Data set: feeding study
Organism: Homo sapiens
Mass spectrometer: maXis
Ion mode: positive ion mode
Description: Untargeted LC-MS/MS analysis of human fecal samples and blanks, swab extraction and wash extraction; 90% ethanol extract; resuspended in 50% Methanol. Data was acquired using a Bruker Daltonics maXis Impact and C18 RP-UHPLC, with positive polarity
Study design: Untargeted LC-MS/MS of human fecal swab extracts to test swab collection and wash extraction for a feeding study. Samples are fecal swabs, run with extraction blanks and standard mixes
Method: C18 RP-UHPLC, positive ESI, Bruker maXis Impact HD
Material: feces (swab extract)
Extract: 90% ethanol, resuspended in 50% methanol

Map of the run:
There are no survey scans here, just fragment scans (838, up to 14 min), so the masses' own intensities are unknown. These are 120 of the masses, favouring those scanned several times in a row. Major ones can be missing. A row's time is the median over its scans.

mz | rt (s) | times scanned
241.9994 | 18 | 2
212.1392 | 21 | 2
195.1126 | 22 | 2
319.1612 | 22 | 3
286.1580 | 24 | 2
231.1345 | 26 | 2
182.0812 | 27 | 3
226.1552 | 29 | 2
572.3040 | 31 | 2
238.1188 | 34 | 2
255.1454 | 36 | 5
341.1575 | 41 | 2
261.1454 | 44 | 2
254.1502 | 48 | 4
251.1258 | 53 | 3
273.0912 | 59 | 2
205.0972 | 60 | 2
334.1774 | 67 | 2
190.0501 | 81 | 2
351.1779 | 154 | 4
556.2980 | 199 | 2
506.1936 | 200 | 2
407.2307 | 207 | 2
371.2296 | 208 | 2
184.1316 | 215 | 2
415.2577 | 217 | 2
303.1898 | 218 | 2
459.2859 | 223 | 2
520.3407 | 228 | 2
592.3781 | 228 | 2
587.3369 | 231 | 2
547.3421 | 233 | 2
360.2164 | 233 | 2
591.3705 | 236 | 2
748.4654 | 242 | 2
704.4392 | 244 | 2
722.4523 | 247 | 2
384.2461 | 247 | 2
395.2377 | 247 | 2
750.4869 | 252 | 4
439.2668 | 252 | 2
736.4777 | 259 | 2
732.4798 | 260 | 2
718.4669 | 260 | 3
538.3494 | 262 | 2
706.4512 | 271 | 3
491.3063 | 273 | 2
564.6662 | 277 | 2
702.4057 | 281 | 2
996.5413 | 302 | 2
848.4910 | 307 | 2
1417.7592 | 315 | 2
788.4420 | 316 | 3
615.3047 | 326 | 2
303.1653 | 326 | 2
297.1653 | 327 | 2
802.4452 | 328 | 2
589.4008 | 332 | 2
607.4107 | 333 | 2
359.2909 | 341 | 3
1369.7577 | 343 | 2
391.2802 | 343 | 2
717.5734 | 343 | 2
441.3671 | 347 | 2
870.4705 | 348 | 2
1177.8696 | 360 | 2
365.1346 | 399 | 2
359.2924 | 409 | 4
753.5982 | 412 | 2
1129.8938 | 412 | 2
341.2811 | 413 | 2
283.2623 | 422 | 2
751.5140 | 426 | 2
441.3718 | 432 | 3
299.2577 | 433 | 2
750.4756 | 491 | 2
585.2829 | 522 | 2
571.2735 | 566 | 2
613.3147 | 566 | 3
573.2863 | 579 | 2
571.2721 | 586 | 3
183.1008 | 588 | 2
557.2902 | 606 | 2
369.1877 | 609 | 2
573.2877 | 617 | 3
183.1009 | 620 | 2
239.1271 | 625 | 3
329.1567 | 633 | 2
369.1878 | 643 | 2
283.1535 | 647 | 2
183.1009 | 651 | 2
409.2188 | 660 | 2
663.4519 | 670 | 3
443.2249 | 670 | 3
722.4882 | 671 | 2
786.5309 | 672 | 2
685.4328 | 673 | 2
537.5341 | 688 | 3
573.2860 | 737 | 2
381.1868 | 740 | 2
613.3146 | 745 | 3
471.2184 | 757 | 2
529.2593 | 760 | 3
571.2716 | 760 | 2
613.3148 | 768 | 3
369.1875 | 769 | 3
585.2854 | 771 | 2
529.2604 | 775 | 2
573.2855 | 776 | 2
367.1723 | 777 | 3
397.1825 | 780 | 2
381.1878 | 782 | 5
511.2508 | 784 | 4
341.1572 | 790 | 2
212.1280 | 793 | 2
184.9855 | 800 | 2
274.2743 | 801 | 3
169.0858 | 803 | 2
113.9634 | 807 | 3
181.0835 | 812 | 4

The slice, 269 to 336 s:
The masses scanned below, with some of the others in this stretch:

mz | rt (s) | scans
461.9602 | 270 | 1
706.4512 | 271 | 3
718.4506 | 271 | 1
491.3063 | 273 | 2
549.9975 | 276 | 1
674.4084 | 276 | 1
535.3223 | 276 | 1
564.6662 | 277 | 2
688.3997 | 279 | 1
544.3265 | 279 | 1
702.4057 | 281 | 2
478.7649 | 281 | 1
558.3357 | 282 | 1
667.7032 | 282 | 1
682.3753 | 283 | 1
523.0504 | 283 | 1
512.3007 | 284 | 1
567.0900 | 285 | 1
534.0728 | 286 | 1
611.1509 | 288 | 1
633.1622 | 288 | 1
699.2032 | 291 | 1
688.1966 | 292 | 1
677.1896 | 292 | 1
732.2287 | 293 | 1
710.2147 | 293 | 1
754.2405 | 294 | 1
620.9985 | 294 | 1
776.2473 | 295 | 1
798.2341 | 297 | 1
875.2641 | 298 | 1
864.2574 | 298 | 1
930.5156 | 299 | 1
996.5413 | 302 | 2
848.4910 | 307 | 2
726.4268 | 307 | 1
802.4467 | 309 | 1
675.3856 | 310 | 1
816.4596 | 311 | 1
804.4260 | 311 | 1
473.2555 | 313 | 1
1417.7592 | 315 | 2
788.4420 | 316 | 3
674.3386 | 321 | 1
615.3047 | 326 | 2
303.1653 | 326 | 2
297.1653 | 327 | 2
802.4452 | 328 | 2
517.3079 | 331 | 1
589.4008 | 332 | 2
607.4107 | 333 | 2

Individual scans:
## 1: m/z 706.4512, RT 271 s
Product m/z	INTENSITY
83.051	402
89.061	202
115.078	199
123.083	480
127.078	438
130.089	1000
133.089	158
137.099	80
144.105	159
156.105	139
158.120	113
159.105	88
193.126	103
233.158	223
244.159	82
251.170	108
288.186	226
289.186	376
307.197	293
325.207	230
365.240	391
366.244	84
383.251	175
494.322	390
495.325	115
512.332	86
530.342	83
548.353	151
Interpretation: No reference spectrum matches. No confident formula. By mass alone: 83.051 C5H7O+.

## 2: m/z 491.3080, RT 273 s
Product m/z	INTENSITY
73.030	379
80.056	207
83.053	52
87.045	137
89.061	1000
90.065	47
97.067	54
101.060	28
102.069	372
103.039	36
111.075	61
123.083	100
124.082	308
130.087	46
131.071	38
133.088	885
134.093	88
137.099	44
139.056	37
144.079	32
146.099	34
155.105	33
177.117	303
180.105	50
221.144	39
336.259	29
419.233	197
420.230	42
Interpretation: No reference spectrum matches. No confident formula. By mass alone: 87.045 C4H7O2+, 73.030 C3H5O2+.

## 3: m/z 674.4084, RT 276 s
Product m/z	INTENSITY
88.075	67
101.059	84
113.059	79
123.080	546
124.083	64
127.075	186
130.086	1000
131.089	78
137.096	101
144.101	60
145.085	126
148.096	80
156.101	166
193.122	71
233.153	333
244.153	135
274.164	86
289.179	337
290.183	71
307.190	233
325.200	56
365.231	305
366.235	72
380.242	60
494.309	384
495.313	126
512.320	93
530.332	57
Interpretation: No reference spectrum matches. Ranked ion formulas (unconfirmed): C34H60NO12+, score 0.11. By mass alone: 88.075 C4H10NO+.

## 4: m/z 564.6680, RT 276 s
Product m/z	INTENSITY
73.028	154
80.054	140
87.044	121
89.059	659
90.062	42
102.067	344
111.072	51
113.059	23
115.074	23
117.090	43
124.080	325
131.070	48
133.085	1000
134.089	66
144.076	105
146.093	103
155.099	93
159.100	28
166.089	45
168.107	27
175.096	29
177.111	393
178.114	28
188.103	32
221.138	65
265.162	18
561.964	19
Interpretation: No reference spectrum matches. No confident formula. By mass alone: 89.059 C4H9O2+, 87.044 C4H7O2+, 73.028 C3H5O2+. Possible markers: 89.059 (polyethylene glycol unit).

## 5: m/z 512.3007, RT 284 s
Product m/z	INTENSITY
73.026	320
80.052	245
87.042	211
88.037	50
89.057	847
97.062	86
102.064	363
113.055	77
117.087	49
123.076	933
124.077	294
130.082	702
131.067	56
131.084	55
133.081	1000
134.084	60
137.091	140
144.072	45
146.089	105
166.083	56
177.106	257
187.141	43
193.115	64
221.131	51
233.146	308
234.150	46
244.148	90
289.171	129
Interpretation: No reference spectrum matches. No confident formula. By mass alone: 102.064 C3H8N3O+, 88.037 C3H6NO2+.

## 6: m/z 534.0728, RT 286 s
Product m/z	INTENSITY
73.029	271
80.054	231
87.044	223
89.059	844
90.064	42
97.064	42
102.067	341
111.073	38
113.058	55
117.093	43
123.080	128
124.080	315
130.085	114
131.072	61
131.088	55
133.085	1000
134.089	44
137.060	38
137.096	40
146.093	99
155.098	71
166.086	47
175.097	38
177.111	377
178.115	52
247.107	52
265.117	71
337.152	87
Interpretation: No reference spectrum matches. No confident formula. By mass alone: 89.059 C4H9O2+, 87.044 C4H7O2+, 73.029 C3H5O2+. Possible markers: 89.059 (polyethylene glycol unit).

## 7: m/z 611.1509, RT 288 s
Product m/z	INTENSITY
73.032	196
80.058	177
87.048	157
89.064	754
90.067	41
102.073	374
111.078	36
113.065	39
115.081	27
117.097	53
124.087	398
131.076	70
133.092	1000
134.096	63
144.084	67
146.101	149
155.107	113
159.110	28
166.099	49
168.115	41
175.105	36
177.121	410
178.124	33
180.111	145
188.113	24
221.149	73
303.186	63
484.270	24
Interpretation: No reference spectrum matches. No confident formula.

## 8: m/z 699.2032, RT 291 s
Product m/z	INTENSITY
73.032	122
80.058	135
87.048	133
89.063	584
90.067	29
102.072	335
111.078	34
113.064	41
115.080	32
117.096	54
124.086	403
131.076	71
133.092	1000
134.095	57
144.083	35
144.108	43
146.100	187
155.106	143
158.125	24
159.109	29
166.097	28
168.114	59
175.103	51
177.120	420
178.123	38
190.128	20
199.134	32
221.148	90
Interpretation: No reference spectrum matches. No confident formula.

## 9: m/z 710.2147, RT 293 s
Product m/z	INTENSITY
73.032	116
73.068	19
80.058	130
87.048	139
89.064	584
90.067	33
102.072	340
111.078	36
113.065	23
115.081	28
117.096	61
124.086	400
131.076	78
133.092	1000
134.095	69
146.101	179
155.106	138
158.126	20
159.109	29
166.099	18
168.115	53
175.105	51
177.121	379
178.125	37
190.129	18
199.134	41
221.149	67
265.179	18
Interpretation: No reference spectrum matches. No confident formula.

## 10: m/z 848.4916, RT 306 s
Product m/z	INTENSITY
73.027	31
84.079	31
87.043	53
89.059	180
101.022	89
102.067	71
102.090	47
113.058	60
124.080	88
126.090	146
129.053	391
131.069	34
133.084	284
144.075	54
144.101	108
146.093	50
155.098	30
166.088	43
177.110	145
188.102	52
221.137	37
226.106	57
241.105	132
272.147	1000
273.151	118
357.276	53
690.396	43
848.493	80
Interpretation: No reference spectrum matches. No confident formula. By mass alone: 89.059 C4H9O2+, 87.043 C4H7O2+. Possible markers: 89.059 (polyethylene glycol unit).

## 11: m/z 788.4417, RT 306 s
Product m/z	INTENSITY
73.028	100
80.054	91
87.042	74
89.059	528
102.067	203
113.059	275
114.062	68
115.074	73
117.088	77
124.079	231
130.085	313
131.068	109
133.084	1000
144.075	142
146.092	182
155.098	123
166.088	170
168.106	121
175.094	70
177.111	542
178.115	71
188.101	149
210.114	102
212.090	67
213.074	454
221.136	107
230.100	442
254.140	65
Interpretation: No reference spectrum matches. No confident formula. By mass alone: 89.059 C4H9O2+, 87.042 C4H7O2+, 73.028 C3H5O2+. Possible markers: 89.059 (polyethylene glycol unit).

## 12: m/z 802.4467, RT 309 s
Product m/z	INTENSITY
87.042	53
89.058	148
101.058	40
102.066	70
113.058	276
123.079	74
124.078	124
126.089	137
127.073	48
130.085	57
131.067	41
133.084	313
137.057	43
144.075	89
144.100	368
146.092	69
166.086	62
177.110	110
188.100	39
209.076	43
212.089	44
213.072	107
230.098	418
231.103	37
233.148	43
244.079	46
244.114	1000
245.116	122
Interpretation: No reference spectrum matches. No confident formula. By mass alone: 89.058 C4H9O2+, 87.042 C4H7O2+.

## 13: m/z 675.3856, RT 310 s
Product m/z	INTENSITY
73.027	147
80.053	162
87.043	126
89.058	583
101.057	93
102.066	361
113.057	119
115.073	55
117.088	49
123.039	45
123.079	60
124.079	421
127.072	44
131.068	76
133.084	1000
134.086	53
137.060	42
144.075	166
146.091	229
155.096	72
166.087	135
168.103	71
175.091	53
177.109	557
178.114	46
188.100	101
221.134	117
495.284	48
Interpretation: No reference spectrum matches. No confident formula. By mass alone: 144.075 C5H10N3O2+, 89.058 C4H9O2+, 87.043 C4H7O2+, 73.027 C3H5O2+. Possible markers: 89.058 (polyethylene glycol unit).

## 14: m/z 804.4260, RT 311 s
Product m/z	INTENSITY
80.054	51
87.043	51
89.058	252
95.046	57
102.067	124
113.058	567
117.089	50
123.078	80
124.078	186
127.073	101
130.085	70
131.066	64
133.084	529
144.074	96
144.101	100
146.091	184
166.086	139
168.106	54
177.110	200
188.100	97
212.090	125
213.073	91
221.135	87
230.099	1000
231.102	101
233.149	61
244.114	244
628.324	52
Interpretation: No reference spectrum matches. No confident formula. By mass alone: 89.058 C4H9O2+, 87.043 C4H7O2+. Possible markers: 89.058 (polyethylene glycol unit).

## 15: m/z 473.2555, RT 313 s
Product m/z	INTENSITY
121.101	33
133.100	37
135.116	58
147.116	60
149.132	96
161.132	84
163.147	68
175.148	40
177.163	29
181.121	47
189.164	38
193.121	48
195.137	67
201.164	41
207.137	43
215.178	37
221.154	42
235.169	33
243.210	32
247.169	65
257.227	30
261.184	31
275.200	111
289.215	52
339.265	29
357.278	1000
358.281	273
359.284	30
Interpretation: Level 2: Ursodeoxycholic acid 3-sulfate | C24H40O7S | [M+H]+ | CC12CCC(OS(=O)(=O)O)CC1CC(O)C1C2CCC2(C)C(C(C)CCC(=O)O)CCC12 A positional isomer or stereoisomer could give the same spectrum. Compound class: Lipids and lipid-like molecules / Steroids and steroid derivatives.
Peak assignments: 121.101 C9H13+; 133.100 C10H13+; 135.116 C10H15+; 147.116 C11H15+; 149.132 C11H17+; 161.132 C12H17+; 163.147 C12H19+; 175.148 C13H19+; 177.163 C13H21+; 181.121 C11H17O2+; 193.121 C12H17O2+; 195.137 C12H19O2+; 201.164 C15H21+; 207.137 C13H19O2+; 215.178 C16H23+; 243.210 C18H27+; 357.278 C21H41O2S+

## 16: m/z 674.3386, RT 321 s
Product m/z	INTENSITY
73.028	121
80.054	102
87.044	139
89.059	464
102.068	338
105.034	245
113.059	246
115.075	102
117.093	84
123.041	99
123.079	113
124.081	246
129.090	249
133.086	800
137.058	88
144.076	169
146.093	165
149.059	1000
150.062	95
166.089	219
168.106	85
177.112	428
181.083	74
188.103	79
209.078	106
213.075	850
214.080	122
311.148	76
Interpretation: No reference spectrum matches. No confident formula. By mass alone: 89.059 C4H9O2+, 87.044 C4H7O2+, 73.028 C3H5O2+. Possible markers: 89.059 (polyethylene glycol unit).

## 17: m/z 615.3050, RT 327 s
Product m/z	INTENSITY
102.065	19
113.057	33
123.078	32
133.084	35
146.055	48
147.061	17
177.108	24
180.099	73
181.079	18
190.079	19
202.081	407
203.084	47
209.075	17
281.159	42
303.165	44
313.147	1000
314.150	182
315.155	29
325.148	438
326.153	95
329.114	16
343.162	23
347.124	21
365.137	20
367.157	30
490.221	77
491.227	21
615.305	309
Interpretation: Tentatively Urobilinogen, CCC1=C(C)C(Cc2[nH]c(Cc3[nH]c(CC4NC(=O)C(C)=C4CC)c(C)c3CCC(=O)O)c(CCC(=O)O)c2C)NC1=O (C33H44N4O6, [M+Na]+). Estimated probability 0.54. Class: Tetrapyrroles and derivatives.
Chance of each structure for C33H44N4O6 [M+Na]+: Urobilinogen, CCC1=C(C)C(Cc2[nH]c(Cc3[nH]c(CC4NC(=O)C(C)=C4CC)c(C)c3CCC(=O)O)c(CCC(=O)O)c2C)NC1=O (0.54); CCC1=C(C)C(Cc2[nH]c(Cc3[nH]c(CC4NC(=O)C(CC)=C4C)c(C)c3CCC(=O)O)c(CCC(=O)O)c2C)NC1=O (0.16); not listed (0.30)

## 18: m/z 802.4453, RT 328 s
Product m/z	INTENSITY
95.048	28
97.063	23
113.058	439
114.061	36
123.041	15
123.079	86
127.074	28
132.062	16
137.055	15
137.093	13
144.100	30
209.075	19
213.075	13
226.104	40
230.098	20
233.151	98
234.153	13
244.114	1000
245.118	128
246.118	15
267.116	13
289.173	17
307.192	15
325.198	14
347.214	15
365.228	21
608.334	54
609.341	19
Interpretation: Ion C40H68NO15+, likely [M+H]+ of C40H67NO15; structure open. Estimated probability 0.85. Class: Organooxygen compounds.
Peak assignments: 113.058 C6H9O2+; 233.151 C15H21O2+; 244.114 C11H18NO5+; 608.334 C32H50NO10+

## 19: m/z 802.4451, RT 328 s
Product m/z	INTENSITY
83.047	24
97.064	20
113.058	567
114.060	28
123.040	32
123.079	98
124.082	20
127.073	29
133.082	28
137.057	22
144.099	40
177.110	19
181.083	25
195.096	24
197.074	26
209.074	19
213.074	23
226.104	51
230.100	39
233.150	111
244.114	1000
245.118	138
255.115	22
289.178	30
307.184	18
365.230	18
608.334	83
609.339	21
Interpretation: Ion C40H68NO15+, likely [M+H]+ of C40H67NO15; structure open. Estimated probability 0.84. Class: Organooxygen compounds.
Peak assignments: 113.058 C6H9O2+; 233.150 C15H21O2+; 244.114 C18H14N+; 608.334 C32H50NO10+

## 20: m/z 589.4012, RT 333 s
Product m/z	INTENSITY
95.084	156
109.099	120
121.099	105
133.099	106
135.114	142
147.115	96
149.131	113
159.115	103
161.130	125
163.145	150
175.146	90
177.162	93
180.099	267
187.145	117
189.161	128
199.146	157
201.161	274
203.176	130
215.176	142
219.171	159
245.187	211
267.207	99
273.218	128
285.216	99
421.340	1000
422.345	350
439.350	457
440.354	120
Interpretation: Ion C35H57O7+, likely [M+H]+ of C35H56O7; structure open. Estimated probability 0.77.
Peak assignments: 95.084 C7H11+; 109.099 C8H13+; 121.099 C9H13+; 135.114 C10H15+; 147.115 C11H15+; 149.131 C11H17+; 159.115 C12H15+; 175.146 C13H19+; 177.162 C13H21+; 189.161 C14H21+; 199.146 C15H19+; 201.161 C15H21+; 203.176 C15H23+; 215.176 C16H23+; 219.171 C15H23O+; 245.187 C17H25O+; 267.207 C20H27+; 273.218 C19H29O+; 421.340 C30H45O+; 439.350 C30H47O2+

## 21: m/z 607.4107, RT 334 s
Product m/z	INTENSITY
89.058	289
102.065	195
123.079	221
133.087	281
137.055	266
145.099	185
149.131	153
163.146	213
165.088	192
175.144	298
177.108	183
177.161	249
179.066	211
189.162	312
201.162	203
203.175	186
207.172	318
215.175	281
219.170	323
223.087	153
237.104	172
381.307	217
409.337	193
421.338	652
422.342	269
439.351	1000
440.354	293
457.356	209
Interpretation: Ion formula probably C33H60NaO8+. The call may need more than this one scan. Estimated probability 0.54.
Peak assignments: 137.055 C6H10NaO2+; 165.088 C8H14NaO2+; 179.066 C8H12NaO3+; 219.170 C13H24NaO+; 381.307 C25H42NaO+; 457.356 C26H49O6+

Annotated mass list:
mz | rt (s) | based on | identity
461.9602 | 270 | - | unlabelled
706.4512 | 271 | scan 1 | unlabelled
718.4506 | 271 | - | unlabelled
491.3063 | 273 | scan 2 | unlabelled
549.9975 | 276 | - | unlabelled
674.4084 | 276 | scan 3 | unlabelled
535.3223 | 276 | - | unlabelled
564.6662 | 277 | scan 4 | unlabelled
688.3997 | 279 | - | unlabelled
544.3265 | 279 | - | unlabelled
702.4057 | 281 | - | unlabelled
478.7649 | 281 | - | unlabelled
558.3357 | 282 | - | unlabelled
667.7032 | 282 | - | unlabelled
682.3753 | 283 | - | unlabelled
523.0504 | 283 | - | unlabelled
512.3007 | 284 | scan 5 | unlabelled
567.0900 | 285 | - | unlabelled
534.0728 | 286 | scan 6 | unlabelled
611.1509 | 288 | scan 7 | unlabelled
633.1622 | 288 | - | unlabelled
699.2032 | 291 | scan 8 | unlabelled
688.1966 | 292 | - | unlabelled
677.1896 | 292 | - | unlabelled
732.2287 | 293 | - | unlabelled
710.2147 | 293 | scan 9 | unlabelled
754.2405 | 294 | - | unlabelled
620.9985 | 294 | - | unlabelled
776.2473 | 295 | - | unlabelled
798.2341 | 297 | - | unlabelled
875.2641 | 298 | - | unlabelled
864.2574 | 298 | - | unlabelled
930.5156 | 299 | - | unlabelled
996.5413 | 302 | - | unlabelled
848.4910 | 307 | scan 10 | unlabelled
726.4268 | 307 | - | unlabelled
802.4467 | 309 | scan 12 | unlabelled
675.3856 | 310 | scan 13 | unlabelled
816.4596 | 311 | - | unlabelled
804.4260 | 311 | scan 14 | unlabelled
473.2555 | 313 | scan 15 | putatively Ursodeoxycholic acid 3-sulfate, C24H40O7S [M+H]+
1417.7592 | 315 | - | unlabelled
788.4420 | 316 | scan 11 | unlabelled
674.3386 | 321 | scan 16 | unlabelled
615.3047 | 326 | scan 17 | tentatively Urobilinogen, C33H44N4O6 [M+Na]+
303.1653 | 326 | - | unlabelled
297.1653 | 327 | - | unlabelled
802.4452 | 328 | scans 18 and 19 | probably C40H67NO15 [M+H]+
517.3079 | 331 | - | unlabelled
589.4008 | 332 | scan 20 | probably C35H56O7 [M+H]+
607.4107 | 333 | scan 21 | tentatively C33H60NaO8+